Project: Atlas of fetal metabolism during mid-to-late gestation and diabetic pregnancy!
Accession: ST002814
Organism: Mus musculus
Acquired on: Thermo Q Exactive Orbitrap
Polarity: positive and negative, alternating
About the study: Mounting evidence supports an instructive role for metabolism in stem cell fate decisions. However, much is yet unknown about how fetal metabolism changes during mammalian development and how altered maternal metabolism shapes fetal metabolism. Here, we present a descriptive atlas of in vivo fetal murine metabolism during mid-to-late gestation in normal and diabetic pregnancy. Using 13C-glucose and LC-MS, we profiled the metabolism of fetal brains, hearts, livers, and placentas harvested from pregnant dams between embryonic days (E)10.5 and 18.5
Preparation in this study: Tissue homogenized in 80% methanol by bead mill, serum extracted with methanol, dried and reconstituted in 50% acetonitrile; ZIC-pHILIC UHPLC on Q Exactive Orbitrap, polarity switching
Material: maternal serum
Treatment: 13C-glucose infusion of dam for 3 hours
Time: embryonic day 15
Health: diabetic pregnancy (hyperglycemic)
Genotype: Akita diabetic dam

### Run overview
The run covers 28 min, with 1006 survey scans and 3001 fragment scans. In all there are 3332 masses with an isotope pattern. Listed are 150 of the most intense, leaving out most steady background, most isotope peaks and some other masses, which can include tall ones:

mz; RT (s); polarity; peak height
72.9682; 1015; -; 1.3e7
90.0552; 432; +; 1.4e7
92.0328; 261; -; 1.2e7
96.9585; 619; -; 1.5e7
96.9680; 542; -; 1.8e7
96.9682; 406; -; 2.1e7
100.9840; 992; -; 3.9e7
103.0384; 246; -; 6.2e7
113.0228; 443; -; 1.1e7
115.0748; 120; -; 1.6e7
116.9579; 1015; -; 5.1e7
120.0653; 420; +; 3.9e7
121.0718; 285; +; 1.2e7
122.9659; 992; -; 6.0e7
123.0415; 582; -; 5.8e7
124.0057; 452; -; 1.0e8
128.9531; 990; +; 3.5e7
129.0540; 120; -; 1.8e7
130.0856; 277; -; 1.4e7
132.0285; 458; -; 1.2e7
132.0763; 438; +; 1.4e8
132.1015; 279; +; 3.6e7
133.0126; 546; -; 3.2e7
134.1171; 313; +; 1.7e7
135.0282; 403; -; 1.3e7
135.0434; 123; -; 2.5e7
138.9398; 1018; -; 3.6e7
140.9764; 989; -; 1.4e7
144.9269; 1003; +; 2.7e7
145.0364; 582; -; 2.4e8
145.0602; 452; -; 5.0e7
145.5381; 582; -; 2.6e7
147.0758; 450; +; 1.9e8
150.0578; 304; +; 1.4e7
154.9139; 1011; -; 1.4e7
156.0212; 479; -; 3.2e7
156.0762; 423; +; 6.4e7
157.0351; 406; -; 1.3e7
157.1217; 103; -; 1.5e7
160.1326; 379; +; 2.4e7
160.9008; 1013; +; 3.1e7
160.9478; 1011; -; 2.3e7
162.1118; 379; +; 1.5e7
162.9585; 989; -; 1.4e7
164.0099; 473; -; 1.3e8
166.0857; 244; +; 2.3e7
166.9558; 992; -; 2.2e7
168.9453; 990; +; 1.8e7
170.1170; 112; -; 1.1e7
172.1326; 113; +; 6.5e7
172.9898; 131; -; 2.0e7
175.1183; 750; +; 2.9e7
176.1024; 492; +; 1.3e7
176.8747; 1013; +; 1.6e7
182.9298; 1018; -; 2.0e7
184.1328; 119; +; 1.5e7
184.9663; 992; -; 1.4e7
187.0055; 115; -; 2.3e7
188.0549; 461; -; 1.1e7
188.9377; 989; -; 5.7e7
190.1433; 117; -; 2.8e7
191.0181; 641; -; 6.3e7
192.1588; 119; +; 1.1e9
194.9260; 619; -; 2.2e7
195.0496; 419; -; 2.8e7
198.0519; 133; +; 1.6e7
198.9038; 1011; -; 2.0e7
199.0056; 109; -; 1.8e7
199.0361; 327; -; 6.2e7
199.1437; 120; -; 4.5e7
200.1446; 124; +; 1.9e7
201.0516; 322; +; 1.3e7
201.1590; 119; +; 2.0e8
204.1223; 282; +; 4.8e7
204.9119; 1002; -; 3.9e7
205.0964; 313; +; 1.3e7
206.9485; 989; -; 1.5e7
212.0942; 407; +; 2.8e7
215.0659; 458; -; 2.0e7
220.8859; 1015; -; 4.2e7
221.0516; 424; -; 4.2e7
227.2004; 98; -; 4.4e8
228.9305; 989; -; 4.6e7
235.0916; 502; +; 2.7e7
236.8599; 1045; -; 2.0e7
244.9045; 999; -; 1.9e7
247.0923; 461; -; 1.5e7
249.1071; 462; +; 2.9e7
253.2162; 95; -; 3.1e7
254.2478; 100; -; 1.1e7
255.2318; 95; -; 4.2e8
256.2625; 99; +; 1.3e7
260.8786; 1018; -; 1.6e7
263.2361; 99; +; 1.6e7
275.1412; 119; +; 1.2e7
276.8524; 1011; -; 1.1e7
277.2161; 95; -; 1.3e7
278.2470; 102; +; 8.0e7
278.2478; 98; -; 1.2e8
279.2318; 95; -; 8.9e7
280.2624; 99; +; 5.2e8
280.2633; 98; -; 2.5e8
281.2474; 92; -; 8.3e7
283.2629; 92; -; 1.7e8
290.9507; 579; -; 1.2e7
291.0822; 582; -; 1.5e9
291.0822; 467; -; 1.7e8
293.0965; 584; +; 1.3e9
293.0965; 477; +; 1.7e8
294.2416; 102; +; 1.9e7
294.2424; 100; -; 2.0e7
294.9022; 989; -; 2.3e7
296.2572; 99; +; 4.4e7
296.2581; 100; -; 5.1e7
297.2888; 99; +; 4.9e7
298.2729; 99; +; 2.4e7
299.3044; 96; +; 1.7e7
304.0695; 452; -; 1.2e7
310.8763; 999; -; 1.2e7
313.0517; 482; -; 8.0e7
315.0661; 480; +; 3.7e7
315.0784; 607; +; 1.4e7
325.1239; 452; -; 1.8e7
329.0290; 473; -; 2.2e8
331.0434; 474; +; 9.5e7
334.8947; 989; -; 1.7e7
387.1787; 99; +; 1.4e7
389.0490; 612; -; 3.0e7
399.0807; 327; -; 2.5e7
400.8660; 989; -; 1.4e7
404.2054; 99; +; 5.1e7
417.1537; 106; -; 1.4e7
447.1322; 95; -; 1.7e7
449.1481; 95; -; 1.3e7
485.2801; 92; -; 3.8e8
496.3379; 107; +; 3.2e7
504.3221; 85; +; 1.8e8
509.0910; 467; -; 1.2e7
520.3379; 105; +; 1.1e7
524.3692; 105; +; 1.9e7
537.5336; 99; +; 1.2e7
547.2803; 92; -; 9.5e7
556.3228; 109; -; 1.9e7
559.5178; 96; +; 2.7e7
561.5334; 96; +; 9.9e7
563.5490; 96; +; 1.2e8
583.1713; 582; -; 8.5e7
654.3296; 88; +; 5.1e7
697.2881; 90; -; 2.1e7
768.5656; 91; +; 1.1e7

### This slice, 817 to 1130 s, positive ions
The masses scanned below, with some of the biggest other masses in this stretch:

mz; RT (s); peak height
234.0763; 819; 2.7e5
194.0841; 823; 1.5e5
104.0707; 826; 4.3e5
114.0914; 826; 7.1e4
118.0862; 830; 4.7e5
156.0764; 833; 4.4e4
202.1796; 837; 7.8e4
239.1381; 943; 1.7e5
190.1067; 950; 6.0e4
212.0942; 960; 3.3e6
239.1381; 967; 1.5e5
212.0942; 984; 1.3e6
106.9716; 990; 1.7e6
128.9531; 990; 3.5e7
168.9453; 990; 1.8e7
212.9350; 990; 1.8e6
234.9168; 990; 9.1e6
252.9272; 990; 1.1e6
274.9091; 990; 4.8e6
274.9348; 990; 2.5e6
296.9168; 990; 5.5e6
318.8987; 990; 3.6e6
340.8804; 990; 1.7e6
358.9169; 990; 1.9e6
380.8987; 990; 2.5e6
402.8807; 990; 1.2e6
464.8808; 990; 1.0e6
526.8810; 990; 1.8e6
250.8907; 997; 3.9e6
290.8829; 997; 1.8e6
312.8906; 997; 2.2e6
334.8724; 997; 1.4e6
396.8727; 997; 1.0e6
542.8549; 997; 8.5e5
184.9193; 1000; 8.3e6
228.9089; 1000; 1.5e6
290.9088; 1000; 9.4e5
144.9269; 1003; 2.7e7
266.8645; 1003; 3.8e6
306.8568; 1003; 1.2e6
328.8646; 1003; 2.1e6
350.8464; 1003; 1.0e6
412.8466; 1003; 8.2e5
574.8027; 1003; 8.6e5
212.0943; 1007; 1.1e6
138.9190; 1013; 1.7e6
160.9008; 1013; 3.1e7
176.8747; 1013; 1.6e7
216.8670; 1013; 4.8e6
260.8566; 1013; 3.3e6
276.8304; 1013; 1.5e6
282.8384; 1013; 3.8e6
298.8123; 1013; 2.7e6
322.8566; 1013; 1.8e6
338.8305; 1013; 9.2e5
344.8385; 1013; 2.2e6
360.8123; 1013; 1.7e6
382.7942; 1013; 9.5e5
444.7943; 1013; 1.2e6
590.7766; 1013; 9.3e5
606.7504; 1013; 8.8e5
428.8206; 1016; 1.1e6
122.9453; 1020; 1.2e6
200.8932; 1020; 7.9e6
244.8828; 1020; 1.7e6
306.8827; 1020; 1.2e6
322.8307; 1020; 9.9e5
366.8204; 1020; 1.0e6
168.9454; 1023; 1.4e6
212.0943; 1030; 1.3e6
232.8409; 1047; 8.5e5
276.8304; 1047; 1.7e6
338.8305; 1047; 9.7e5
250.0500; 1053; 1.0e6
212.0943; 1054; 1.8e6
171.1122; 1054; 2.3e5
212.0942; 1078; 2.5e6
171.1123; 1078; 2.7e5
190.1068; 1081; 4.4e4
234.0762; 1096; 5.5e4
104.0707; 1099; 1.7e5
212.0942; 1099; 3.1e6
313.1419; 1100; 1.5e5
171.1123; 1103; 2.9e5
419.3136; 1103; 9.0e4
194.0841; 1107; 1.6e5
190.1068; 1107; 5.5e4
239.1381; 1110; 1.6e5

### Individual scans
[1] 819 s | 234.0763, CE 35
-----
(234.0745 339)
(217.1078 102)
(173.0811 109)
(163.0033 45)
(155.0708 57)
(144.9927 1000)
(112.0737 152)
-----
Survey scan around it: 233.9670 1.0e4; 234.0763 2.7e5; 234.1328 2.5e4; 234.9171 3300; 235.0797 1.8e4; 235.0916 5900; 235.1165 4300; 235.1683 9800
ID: Tentatively C[N+](C)(CCO)CCCS(=O)(=O)[O-] (C7H17NO4S, [M+Na]+). Class: Organic sulfonic acids and derivatives.
Fragment ions: m/z 112.0737 C4H11NNaO+ | m/z 144.9927 C3H6NaO3S+ (loss of C4H11NO) | m/z 163.0033 C3H8NaO4S+ (loss of C4H9N) | m/z 234.0745 C7H17NNaO4S+ (precursor)
Chance of each structure for C7H17NO4S [M+Na]+: C[N+](C)(CCO)CCCS(=O)(=O)[O-]: 0.59 | other: 0.41

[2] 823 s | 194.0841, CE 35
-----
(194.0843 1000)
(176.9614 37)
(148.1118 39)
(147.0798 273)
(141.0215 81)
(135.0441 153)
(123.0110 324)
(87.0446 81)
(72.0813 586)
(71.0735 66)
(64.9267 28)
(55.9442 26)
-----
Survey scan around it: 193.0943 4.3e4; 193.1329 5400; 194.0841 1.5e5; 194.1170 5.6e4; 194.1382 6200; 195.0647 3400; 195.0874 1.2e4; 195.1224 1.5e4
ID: Tentative composition C7H16NO3S+.
Fragment ions: m/z 72.0813 C4H10N+ | m/z 87.0446 C4H7O2+ | m/z 123.0110 C3H7O3S+ (loss of C4H9N) | m/z 194.0843 C7H16NO3S+ (precursor)

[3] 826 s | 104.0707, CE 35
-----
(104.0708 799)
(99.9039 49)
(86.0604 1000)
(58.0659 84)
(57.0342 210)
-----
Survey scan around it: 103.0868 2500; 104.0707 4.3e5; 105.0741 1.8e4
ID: Tentatively 3-aminoisobutanoic acid, CC(CN)C(=O)O (C4H9NO2, [M+H]+).
Fragment ions: m/z 57.0342 C3H5O+ (loss of CH5NO) | m/z 58.0659 C3H8N+ (loss of CH2O2) | m/z 86.0604 C4H8NO+ (loss of H2O) | m/z 104.0708 C4H10NO2+ (precursor)
Chance of each structure for C4H9NO2 [M+H]+: 3-aminoisobutanoic acid, CC(CN)C(=O)O: 0.62 | other: 0.38

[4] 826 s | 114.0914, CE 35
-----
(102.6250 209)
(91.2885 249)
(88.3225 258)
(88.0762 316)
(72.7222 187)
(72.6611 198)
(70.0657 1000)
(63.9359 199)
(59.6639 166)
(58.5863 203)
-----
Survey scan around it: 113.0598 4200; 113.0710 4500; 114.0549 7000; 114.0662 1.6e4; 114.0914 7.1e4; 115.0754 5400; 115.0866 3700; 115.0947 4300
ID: Ion formula C6H12NO+; adduct and structure open. Some main peaks are unassigned, so the spectrum may be mixed.

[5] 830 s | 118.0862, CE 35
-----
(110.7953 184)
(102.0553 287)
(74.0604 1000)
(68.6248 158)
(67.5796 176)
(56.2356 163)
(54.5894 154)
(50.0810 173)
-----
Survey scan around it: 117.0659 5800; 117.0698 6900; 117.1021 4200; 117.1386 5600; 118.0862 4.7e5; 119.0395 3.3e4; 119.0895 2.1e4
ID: Ion formula C5H12NO2+; adduct and structure open.
Fragment ions: m/z 74.0604 C3H8NO+ (loss of C2H4O) | m/z 102.0553 C4H8NO2+ (loss of CH4)

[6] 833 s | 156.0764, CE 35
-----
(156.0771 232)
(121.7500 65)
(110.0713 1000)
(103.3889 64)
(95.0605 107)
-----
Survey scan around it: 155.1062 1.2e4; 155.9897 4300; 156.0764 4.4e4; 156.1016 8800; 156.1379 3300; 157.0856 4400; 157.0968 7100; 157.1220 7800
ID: histidine, NC(Cc1c[nH]cn1)C(=O)O; C6H9N3O2, [M+H]+. No standard was run. Class: Carboxylic acids and derivatives.
Fragment ions: m/z 95.0605 C5H7N2+ (loss of CH3NO2) | m/z 110.0713 C5H8N3+ histidine immonium | m/z 156.0771 C6H10N3O2+ (precursor)
Chance of each structure for C6H9N3O2 [M+H]+: histidine, NC(Cc1c[nH]cn1)C(=O)O: 0.95 | other: 0.05

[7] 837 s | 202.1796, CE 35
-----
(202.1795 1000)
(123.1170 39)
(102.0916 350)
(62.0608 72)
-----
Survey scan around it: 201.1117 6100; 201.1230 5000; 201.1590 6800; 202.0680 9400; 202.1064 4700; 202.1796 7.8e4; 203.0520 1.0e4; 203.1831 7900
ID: Likely 4-Hydroxy-1-(2-hydroxyethyl)-2,2,6,6-tetramethylpiperidine, CC1(C)CC(O)CC(C)(C)N1CCO (C11H23NO2, [M+H]+). Class: Piperidines.
Fragment ions: m/z 62.0608 C2H8NO+ | m/z 102.0916 C5H12NO+ | m/z 123.1170 C9H15+ | m/z 202.1795 C11H24NO2+ (precursor)
Chance of each structure for C11H23NO2 [M+H]+: 4-Hydroxy-1-(2-hydroxyethyl)-2,2,6,6-tetramethylpiperidine, CC1(C)CC(O)CC(C)(C)N1CCO: 0.78 | 1-(2-hydroxyethyl)-2,2,5,6-tetramethylpiperidin-4-ol, CC1C(O)CC(C)(C)N(CCO)C1C: 0.04 | 1-(2-hydroxyethyl)-2,2,5,5-tetramethylpiperidin-4-ol, CC1(C)CN(CCO)C(C)(C)CC1O: 0.04 | other: 0.14

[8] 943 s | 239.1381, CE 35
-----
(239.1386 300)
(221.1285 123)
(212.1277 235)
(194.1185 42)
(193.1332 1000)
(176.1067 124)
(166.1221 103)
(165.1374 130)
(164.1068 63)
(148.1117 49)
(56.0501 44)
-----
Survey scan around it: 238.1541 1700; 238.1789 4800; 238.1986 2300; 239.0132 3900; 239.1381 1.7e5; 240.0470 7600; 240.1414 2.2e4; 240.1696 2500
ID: Ion formula C12H19N2O3+; adduct and structure open. Class: Carboxylic acids and derivatives.
Fragment ions: m/z 56.0501 C3H6N+ | m/z 148.1117 C10H14N+ (loss of C2H5NO3) | m/z 164.1068 C10H14NO+ (loss of C2H5NO2) | m/z 165.1374 C10H17N2+ (loss of C2H2O3) | m/z 166.1221 C10H16NO+ (loss of C2H3NO2) | m/z 176.1067 C11H14NO+ (loss of CH5NO2) | m/z 193.1332 C11H17N2O+ (loss of CH2O2) | m/z 212.1277 C11H18NO3+ (loss of HCN) | m/z 221.1285 C12H17N2O2+ (loss of H2O) | m/z 239.1386 C12H19N2O3+ (precursor)
Chance of each structure for C12H18N2O3 [M+H]+: O=C(O)C1C2CNCC(C2)C2CCCC(=O)N21: 0.04 | 2-amino-6-(2-formyl-5-methylpyrrol-1-yl)hexanoic acid, Cc1ccc(C=O)n1CCCCC(N)C(=O)O (in silico): 0.04 | O=C(O)C1CC2(CN1)CC1(CCCC1)NC2=O: 0.03 | other: 0.89

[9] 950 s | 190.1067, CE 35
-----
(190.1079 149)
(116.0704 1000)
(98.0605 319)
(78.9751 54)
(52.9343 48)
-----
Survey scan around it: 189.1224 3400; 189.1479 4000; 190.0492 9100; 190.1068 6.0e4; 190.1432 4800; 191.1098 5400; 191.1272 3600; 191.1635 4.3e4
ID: Ion formula C8H16NO4+; adduct and structure open.
Fragment ions: m/z 98.0605 C5H8NO+ (loss of C3H8O3) | m/z 116.0704 C5H10NO2+ (loss of C3H6O2) | m/z 190.1079 C8H16NO4+ (precursor)

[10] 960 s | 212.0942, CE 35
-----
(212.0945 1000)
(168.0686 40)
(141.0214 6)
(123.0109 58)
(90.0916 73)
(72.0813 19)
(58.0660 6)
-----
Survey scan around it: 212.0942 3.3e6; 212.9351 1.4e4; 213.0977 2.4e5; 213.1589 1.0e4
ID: Ion formula C7H18NO4S+; adduct and structure open. Class: Organic sulfonic acids and derivatives.
Fragment ions: m/z 58.0660 C3H8N+ | m/z 72.0813 C4H10N+ | m/z 90.0916 C4H12NO+ | m/z 123.0109 C3H7O3S+ (loss of C4H11NO) | m/z 141.0214 C3H9O4S+ (loss of C4H9N) | m/z 168.0686 C5H14NO3S+ (loss of C2H4O) | m/z 212.0945 C7H18NO4S+ (precursor)

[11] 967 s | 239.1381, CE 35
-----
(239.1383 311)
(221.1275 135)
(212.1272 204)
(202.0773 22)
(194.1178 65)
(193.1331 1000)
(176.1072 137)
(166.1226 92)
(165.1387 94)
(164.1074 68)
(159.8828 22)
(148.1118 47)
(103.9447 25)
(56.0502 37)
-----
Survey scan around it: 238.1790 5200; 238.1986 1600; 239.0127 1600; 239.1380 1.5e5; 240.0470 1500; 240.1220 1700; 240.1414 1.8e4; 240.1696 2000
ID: Ion formula C12H19N2O3+; adduct and structure open. Class: Carboxylic acids and derivatives.
Fragment ions: m/z 148.1118 C10H14N+ (loss of C2H5NO3) | m/z 164.1074 C10H14NO+ (loss of C2H5NO2) | m/z 165.1387 C10H17N2+ (loss of C2H2O3) | m/z 166.1226 C10H16NO+ (loss of C2H3NO2) | m/z 176.1072 C11H14NO+ (loss of CH5NO2) | m/z 193.1331 C11H17N2O+ (loss of CH2O2) | m/z 194.1178 C11H16NO2+ (loss of CH3NO) | m/z 212.1272 C11H18NO3+ (loss of HCN) | m/z 221.1275 C12H17N2O2+ (loss of H2O) | m/z 239.1383 C12H19N2O3+ (precursor)
Chance of each structure for C12H18N2O3 [M+H]+: O=C(O)C1C2CNCC(C2)C2CCCC(=O)N21: 0.04 | 2-amino-6-(2-formyl-5-methylpyrrol-1-yl)hexanoic acid, Cc1ccc(C=O)n1CCCCC(N)C(=O)O (in silico): 0.04 | O=C(O)C1CC2(CN1)CC1(CCCC1)NC2=O: 0.03 | other: 0.89

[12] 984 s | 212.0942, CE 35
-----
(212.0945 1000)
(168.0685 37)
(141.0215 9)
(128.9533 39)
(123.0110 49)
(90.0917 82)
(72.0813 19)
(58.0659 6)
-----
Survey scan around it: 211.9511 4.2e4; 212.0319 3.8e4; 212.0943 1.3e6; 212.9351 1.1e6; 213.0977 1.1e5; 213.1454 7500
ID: Ion formula C7H18NO4S+; adduct and structure open. Class: Organic sulfonic acids and derivatives.
Fragment ions: m/z 58.0659 C3H8N+ | m/z 72.0813 C4H10N+ | m/z 90.0917 C4H12NO+ | m/z 123.0110 C3H7O3S+ (loss of C4H11NO) | m/z 141.0215 C3H9O4S+ (loss of C4H9N) | m/z 168.0685 C5H14NO3S+ (loss of C2H4O) | m/z 212.0945 C7H18NO4S+ (precursor)

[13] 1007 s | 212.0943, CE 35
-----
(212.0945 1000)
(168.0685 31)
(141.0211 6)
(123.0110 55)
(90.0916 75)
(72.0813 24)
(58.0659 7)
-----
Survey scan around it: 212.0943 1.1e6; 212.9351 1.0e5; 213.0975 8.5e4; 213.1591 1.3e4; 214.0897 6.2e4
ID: Ion formula C7H18NO4S+; adduct and structure open.
Fragment ions: m/z 58.0659 C3H8N+ | m/z 72.0813 C4H10N+ | m/z 90.0916 C4H12NO+ | m/z 123.0110 C3H7O3S+ (loss of C4H11NO) | m/z 141.0211 C3H9O4S+ (loss of C4H9N) | m/z 168.0685 C5H14NO3S+ (loss of C2H4O) | m/z 212.0945 C7H18NO4S+ (precursor)

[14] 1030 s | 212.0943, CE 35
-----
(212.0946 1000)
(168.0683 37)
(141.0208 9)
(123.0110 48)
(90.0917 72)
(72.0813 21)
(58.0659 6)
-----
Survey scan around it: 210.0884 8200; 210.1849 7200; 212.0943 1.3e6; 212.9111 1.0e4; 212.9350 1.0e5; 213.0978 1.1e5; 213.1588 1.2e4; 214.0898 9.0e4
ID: Ion formula C7H18NO4S+; adduct and structure open. Class: Organic sulfonic acids and derivatives.
Fragment ions: m/z 58.0659 C3H8N+ | m/z 72.0813 C4H10N+ | m/z 90.0917 C4H12NO+ | m/z 123.0110 C3H7O3S+ (loss of C4H11NO) | m/z 141.0208 C3H9O4S+ (loss of C4H9N) | m/z 168.0683 C5H14NO3S+ (loss of C2H4O) | m/z 212.0946 C7H18NO4S+ (precursor)

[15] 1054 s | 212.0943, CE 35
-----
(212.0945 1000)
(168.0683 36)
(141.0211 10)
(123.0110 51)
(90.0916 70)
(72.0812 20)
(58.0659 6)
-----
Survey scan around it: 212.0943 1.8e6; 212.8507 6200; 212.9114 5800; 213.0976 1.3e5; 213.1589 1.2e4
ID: Ion formula C7H18NO4S+; adduct and structure open. Class: Organic sulfonic acids and derivatives.
Fragment ions: m/z 58.0659 C3H8N+ | m/z 72.0812 C4H10N+ | m/z 90.0916 C4H12NO+ | m/z 123.0110 C3H7O3S+ (loss of C4H11NO) | m/z 141.0211 C3H9O4S+ (loss of C4H9N) | m/z 168.0683 C5H14NO3S+ (loss of C2H4O) | m/z 212.0945 C7H18NO4S+ (precursor)

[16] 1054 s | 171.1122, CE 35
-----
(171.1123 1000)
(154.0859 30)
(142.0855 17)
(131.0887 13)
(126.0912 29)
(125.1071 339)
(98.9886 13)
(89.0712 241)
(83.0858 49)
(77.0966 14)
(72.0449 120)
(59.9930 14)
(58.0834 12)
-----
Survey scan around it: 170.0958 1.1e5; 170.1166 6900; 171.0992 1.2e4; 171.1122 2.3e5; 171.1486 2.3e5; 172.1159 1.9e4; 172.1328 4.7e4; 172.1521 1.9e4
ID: Ion formula C8H15N2O2+; adduct and structure open.
Fragment ions: m/z 72.0449 C3H6NO+ (loss of C5H9NO) | m/z 83.0858 C6H11+ (loss of C2H4N2O2) | m/z 89.0712 C3H9N2O+ (loss of C5H6O) | m/z 125.1071 C7H13N2+ (loss of CH2O2) | m/z 126.0912 C7H12NO+ (loss of CH3NO) | m/z 142.0855 C7H12NO2+ (loss of CH3N) | m/z 154.0859 C8H12NO2+ (loss of NH3) | m/z 171.1123 C8H15N2O2+ (precursor)
Chance of each structure for C8H14N2O2 [M+H]+: 1,5-diazecane-2,6-dione, O=C1CCCCNC(=O)CCN1: 0.10 | other: 0.90

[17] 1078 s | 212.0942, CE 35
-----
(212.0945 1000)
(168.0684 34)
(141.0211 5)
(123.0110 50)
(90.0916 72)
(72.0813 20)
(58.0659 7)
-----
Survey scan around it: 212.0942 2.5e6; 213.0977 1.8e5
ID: Ion formula C7H18NO4S+; adduct and structure open. Class: Organic sulfonic acids and derivatives.
Fragment ions: m/z 58.0659 C3H8N+ | m/z 72.0813 C4H10N+ | m/z 90.0916 C4H12NO+ | m/z 123.0110 C3H7O3S+ (loss of C4H11NO) | m/z 141.0211 C3H9O4S+ (loss of C4H9N) | m/z 168.0684 C5H14NO3S+ (loss of C2H4O) | m/z 212.0945 C7H18NO4S+ (precursor)

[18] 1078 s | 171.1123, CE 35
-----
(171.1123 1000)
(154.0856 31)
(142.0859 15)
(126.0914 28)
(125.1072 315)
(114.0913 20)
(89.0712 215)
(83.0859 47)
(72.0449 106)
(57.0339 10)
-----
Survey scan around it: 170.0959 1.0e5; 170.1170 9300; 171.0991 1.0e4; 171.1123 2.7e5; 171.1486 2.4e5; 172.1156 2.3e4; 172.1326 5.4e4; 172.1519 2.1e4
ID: Ion formula C8H15N2O2+; adduct and structure open.
Fragment ions: m/z 72.0449 C3H6NO+ (loss of C5H9NO) | m/z 83.0859 C6H11+ (loss of C2H4N2O2) | m/z 89.0712 C3H9N2O+ (loss of C5H6O) | m/z 114.0913 C6H12NO+ (loss of C2H3NO) | m/z 125.1072 C7H13N2+ (loss of CH2O2) | m/z 126.0914 C7H12NO+ (loss of CH3NO) | m/z 142.0859 C7H12NO2+ (loss of CH3N) | m/z 154.0856 C8H12NO2+ (loss of NH3) | m/z 171.1123 C8H15N2O2+ (precursor)
Chance of each structure for C8H14N2O2 [M+H]+: 1,5-diazecane-2,6-dione, O=C1CCCCNC(=O)CCN1: 0.10 | other: 0.90

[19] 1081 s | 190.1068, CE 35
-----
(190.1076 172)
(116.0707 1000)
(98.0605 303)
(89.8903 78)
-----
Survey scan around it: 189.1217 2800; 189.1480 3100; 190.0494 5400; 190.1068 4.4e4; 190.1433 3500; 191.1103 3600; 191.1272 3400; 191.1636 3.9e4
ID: Ion formula C8H16NO4+; adduct and structure open.
Fragment ions: m/z 98.0605 C5H8NO+ (loss of C3H8O3) | m/z 116.0707 C5H10NO2+ (loss of C3H6O2) | m/z 190.1076 C8H16NO4+ (precursor)

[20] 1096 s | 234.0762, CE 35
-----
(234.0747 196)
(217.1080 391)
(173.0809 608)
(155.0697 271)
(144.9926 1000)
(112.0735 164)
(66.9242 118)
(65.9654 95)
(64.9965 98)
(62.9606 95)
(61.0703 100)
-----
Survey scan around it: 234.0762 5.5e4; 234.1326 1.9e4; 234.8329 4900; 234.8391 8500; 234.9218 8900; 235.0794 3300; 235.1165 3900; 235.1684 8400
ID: Ion formula C7H17NNaO4S+; adduct and structure open. Another ion of the same compound would help confirm this.

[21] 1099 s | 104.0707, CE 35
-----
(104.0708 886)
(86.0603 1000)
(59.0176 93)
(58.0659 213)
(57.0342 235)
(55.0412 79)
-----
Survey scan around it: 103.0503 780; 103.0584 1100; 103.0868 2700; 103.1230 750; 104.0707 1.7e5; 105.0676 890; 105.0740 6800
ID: Tentatively 3-aminoisobutanoic acid, CC(CN)C(=O)O (C4H9NO2, [M+H]+).
Fragment ions: m/z 57.0342 C3H5O+ (loss of CH5NO) | m/z 58.0659 C3H8N+ (loss of CH2O2) | m/z 86.0603 C4H8NO+ (loss of H2O) | m/z 104.0708 C4H10NO2+ (precursor)
Chance of each structure for C4H9NO2 [M+H]+: 3-aminoisobutanoic acid, CC(CN)C(=O)O: 0.62 | other: 0.38

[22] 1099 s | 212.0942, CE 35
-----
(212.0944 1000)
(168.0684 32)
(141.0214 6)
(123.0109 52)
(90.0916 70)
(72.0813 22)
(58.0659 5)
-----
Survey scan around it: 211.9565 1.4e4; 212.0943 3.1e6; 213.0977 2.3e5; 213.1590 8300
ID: Ion formula C7H18NO4S+; adduct and structure open. Class: Organic sulfonic acids and derivatives.
Fragment ions: m/z 58.0659 C3H8N+ | m/z 72.0813 C4H10N+ | m/z 90.0916 C4H12NO+ | m/z 123.0109 C3H7O3S+ (loss of C4H11NO) | m/z 141.0214 C3H9O4S+ (loss of C4H9N) | m/z 168.0684 C5H14NO3S+ (loss of C2H4O) | m/z 212.0944 C7H18NO4S+ (precursor)

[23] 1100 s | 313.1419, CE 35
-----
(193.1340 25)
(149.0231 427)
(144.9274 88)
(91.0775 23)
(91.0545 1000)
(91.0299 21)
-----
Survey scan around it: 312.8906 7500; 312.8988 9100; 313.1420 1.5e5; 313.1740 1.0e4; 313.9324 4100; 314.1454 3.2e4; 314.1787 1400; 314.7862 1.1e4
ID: Likely Benzyl butyl phthalate, CCCCOC(=O)c1ccccc1C(=O)OCc1ccccc1 or a close isomer (C19H20O4, [M+H]+). Class: Benzene and substituted derivatives.
Fragment ions: m/z 91.0545 C7H7+ | m/z 149.0231 C8H5O3+

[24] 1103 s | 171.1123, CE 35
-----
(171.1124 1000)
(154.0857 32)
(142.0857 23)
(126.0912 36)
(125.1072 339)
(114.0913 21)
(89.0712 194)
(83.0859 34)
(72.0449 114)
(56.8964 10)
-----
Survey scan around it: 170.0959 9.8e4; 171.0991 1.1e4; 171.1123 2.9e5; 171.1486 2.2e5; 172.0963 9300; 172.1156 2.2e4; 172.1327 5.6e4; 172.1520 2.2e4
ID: Ion formula C8H15N2O2+; adduct and structure open.
Fragment ions: m/z 72.0449 C3H6NO+ (loss of C5H9NO) | m/z 83.0859 C6H11+ (loss of C2H4N2O2) | m/z 89.0712 C3H9N2O+ (loss of C5H6O) | m/z 114.0913 C6H12NO+ (loss of C2H3NO) | m/z 125.1072 C7H13N2+ (loss of CH2O2) | m/z 126.0912 C7H12NO+ (loss of CH3NO) | m/z 142.0857 C7H12NO2+ (loss of CH3N) | m/z 154.0857 C8H12NO2+ (loss of NH3) | m/z 171.1124 C8H15N2O2+ (precursor)
Chance of each structure for C8H14N2O2 [M+H]+: 1,5-diazecane-2,6-dione, O=C1CCCCNC(=O)CCN1: 0.10 | other: 0.90

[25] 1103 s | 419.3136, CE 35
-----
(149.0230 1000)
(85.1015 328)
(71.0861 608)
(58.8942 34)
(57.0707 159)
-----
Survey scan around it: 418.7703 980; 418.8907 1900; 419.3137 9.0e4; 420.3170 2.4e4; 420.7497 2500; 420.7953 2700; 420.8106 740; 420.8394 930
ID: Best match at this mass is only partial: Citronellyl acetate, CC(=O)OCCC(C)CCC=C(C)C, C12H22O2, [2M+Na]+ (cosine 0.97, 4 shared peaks). Tentative formulas, best first: C26H43O4+ 0.87. If C26H43O4+: fragments: 149.0230 C8H5O3+, 85.1015 C6H13+, 71.0861 C5H11+, 57.0707 C4H9+.

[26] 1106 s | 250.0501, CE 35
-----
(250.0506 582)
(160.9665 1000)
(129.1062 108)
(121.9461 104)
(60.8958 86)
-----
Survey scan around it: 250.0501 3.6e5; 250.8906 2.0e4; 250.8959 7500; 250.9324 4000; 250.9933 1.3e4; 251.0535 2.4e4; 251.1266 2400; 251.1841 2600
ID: Reads as inorganic or metal-containing ion.

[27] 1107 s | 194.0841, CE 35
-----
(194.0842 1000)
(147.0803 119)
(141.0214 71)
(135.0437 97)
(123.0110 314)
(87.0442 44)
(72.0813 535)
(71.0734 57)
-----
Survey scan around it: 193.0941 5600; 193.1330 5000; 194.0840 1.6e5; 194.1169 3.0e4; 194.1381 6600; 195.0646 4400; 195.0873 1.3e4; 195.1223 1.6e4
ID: Tentative composition C7H16NO3S+.
Fragment ions: m/z 72.0813 C4H10N+ | m/z 87.0442 C4H7O2+ | m/z 123.0110 C3H7O3S+ (loss of C4H9N) | m/z 194.0842 C7H16NO3S+ (precursor)

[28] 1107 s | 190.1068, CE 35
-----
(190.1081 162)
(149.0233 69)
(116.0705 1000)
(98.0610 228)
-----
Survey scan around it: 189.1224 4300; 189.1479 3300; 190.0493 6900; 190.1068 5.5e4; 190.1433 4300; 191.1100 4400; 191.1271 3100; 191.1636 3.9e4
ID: Ion formula C8H16NO4+; adduct and structure open.
Fragment ions: m/z 116.0705 C5H10NO2+ (loss of C3H6O2) | m/z 190.1081 C8H16NO4+ (precursor)

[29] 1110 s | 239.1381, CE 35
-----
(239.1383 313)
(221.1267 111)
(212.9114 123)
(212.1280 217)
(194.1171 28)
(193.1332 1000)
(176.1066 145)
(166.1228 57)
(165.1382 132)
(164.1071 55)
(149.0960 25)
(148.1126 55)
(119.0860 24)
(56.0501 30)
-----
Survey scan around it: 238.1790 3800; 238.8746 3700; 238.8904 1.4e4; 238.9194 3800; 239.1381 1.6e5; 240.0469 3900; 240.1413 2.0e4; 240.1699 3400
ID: Ion formula C12H19N2O3+; adduct and structure open.
Fragment ions: m/z 148.1126 C10H14N+ (loss of C2H5NO3) | m/z 164.1071 C10H14NO+ (loss of C2H5NO2) | m/z 165.1382 C10H17N2+ (loss of C2H2O3) | m/z 166.1228 C10H16NO+ (loss of C2H3NO2) | m/z 176.1066 C11H14NO+ (loss of CH5NO2) | m/z 193.1332 C11H17N2O+ (loss of CH2O2) | m/z 212.1280 C11H18NO3+ (loss of HCN) | m/z 239.1383 C12H19N2O3+ (precursor)

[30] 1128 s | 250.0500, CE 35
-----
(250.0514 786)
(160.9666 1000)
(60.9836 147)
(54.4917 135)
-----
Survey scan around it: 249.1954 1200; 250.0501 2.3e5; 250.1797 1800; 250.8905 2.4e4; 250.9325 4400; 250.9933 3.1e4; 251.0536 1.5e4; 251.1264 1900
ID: Ion formula C7H17KNO4S+; adduct and structure open. Another ion of the same compound would help confirm this.
Fragment ions: m/z 160.9666 C3H6KO3S+ (loss of C4H11NO) | m/z 250.0514 C7H17KNO4S+ (precursor)

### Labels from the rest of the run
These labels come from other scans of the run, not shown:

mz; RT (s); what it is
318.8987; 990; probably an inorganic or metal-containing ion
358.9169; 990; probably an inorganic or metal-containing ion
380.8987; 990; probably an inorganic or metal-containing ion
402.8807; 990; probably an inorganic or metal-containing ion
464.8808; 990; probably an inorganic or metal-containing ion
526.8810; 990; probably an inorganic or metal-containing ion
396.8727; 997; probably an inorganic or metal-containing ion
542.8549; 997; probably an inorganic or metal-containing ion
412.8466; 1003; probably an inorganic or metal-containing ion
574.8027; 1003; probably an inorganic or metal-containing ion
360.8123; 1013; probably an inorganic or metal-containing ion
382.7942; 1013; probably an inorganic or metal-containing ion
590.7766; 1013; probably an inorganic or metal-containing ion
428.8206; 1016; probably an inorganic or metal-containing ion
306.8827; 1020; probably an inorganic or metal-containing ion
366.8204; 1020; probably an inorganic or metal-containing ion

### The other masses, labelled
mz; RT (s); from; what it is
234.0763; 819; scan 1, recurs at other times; tentatively C[N+](C)(CCO)CCCS(=O)(=O)[O-], C7H17NO4S [M+Na]+, usually a lab contaminant (perhaps background, or a peak's tail)
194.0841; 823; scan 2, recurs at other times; tentatively C7H16NO3S+ (perhaps background, or a peak's tail)
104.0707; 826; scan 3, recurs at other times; tentatively 3-aminoisobutanoic acid, C4H9NO2 [M+H]+ (perhaps background, or a peak's tail)
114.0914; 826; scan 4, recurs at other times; probably C6H12NO+ (the spectrum may be mixed) (perhaps background, or a peak's tail)
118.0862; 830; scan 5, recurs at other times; C5H12NO2+ (perhaps background, or a peak's tail)
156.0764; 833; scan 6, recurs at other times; histidine, C6H9N3O2 [M+H]+ (perhaps background, or a peak's tail)
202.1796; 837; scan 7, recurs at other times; likely 4-Hydroxy-1-(2-hydroxyethyl)-2,2,6,6-tetramethylpiperidine, C11H23NO2 [M+H]+, usually a lab contaminant (perhaps background, or a peak's tail)
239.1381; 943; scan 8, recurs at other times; C12H19N2O3+ (perhaps background, or a peak's tail)
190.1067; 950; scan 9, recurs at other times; C8H16NO4+ (perhaps background, or a peak's tail)
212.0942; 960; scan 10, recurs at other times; C7H18NO4S+ (perhaps background, or a peak's tail)
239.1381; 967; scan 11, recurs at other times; C12H19N2O3+ (perhaps background, or a peak's tail)
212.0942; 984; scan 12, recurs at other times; C7H18NO4S+ (perhaps background, or a peak's tail)
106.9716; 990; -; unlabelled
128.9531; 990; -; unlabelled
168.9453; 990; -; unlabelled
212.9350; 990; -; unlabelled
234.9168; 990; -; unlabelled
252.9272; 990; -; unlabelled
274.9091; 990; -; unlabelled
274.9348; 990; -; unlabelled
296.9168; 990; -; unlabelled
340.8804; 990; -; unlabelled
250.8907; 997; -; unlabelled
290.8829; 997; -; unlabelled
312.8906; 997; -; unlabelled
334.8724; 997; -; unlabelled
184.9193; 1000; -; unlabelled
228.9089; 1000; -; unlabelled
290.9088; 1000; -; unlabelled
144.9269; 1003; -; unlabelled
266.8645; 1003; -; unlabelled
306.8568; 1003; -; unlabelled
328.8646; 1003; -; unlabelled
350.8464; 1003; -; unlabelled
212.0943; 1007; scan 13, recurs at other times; C7H18NO4S+ (perhaps background, or a peak's tail)
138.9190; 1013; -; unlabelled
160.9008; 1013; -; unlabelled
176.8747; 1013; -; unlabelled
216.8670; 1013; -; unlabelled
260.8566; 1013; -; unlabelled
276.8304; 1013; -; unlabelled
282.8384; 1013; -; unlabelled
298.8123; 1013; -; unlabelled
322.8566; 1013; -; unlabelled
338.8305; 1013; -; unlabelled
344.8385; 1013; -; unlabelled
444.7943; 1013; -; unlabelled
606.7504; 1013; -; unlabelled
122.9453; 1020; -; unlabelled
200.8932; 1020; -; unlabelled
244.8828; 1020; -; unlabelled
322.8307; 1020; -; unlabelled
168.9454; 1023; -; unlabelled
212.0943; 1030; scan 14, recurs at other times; C7H18NO4S+ (perhaps background, or a peak's tail)
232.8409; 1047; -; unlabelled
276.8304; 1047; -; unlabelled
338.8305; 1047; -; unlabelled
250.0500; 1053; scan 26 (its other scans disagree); probably an inorganic or metal-containing ion
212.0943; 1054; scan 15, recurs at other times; C7H18NO4S+ (perhaps background, or a peak's tail)
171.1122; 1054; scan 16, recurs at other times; C8H15N2O2+ (perhaps background, or a peak's tail)
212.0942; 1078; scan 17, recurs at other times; C7H18NO4S+ (perhaps background, or a peak's tail)
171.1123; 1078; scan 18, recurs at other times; C8H15N2O2+ (perhaps background, or a peak's tail)
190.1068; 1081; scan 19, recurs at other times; C8H16NO4+ (perhaps background, or a peak's tail)
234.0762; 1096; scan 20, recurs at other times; probably C7H17NNaO4S+ (perhaps background, or a peak's tail)
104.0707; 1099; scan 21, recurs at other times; tentatively 3-aminoisobutanoic acid, C4H9NO2 [M+H]+ (perhaps background, or a peak's tail)
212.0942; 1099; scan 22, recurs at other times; C7H18NO4S+ (perhaps background, or a peak's tail)
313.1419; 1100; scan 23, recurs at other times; likely Benzyl butyl phthalate or an isomer, C19H20O4 [M+H]+, usually a lab contaminant (perhaps background, or a peak's tail)
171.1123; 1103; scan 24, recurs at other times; C8H15N2O2+ (perhaps background, or a peak's tail)
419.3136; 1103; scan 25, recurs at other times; unlabelled (perhaps background, or a peak's tail)
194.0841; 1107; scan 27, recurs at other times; tentatively C7H16NO3S+ (perhaps background, or a peak's tail)
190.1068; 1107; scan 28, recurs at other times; C8H16NO4+ (perhaps background, or a peak's tail)
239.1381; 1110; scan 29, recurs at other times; C12H19N2O3+ (perhaps background, or a peak's tail)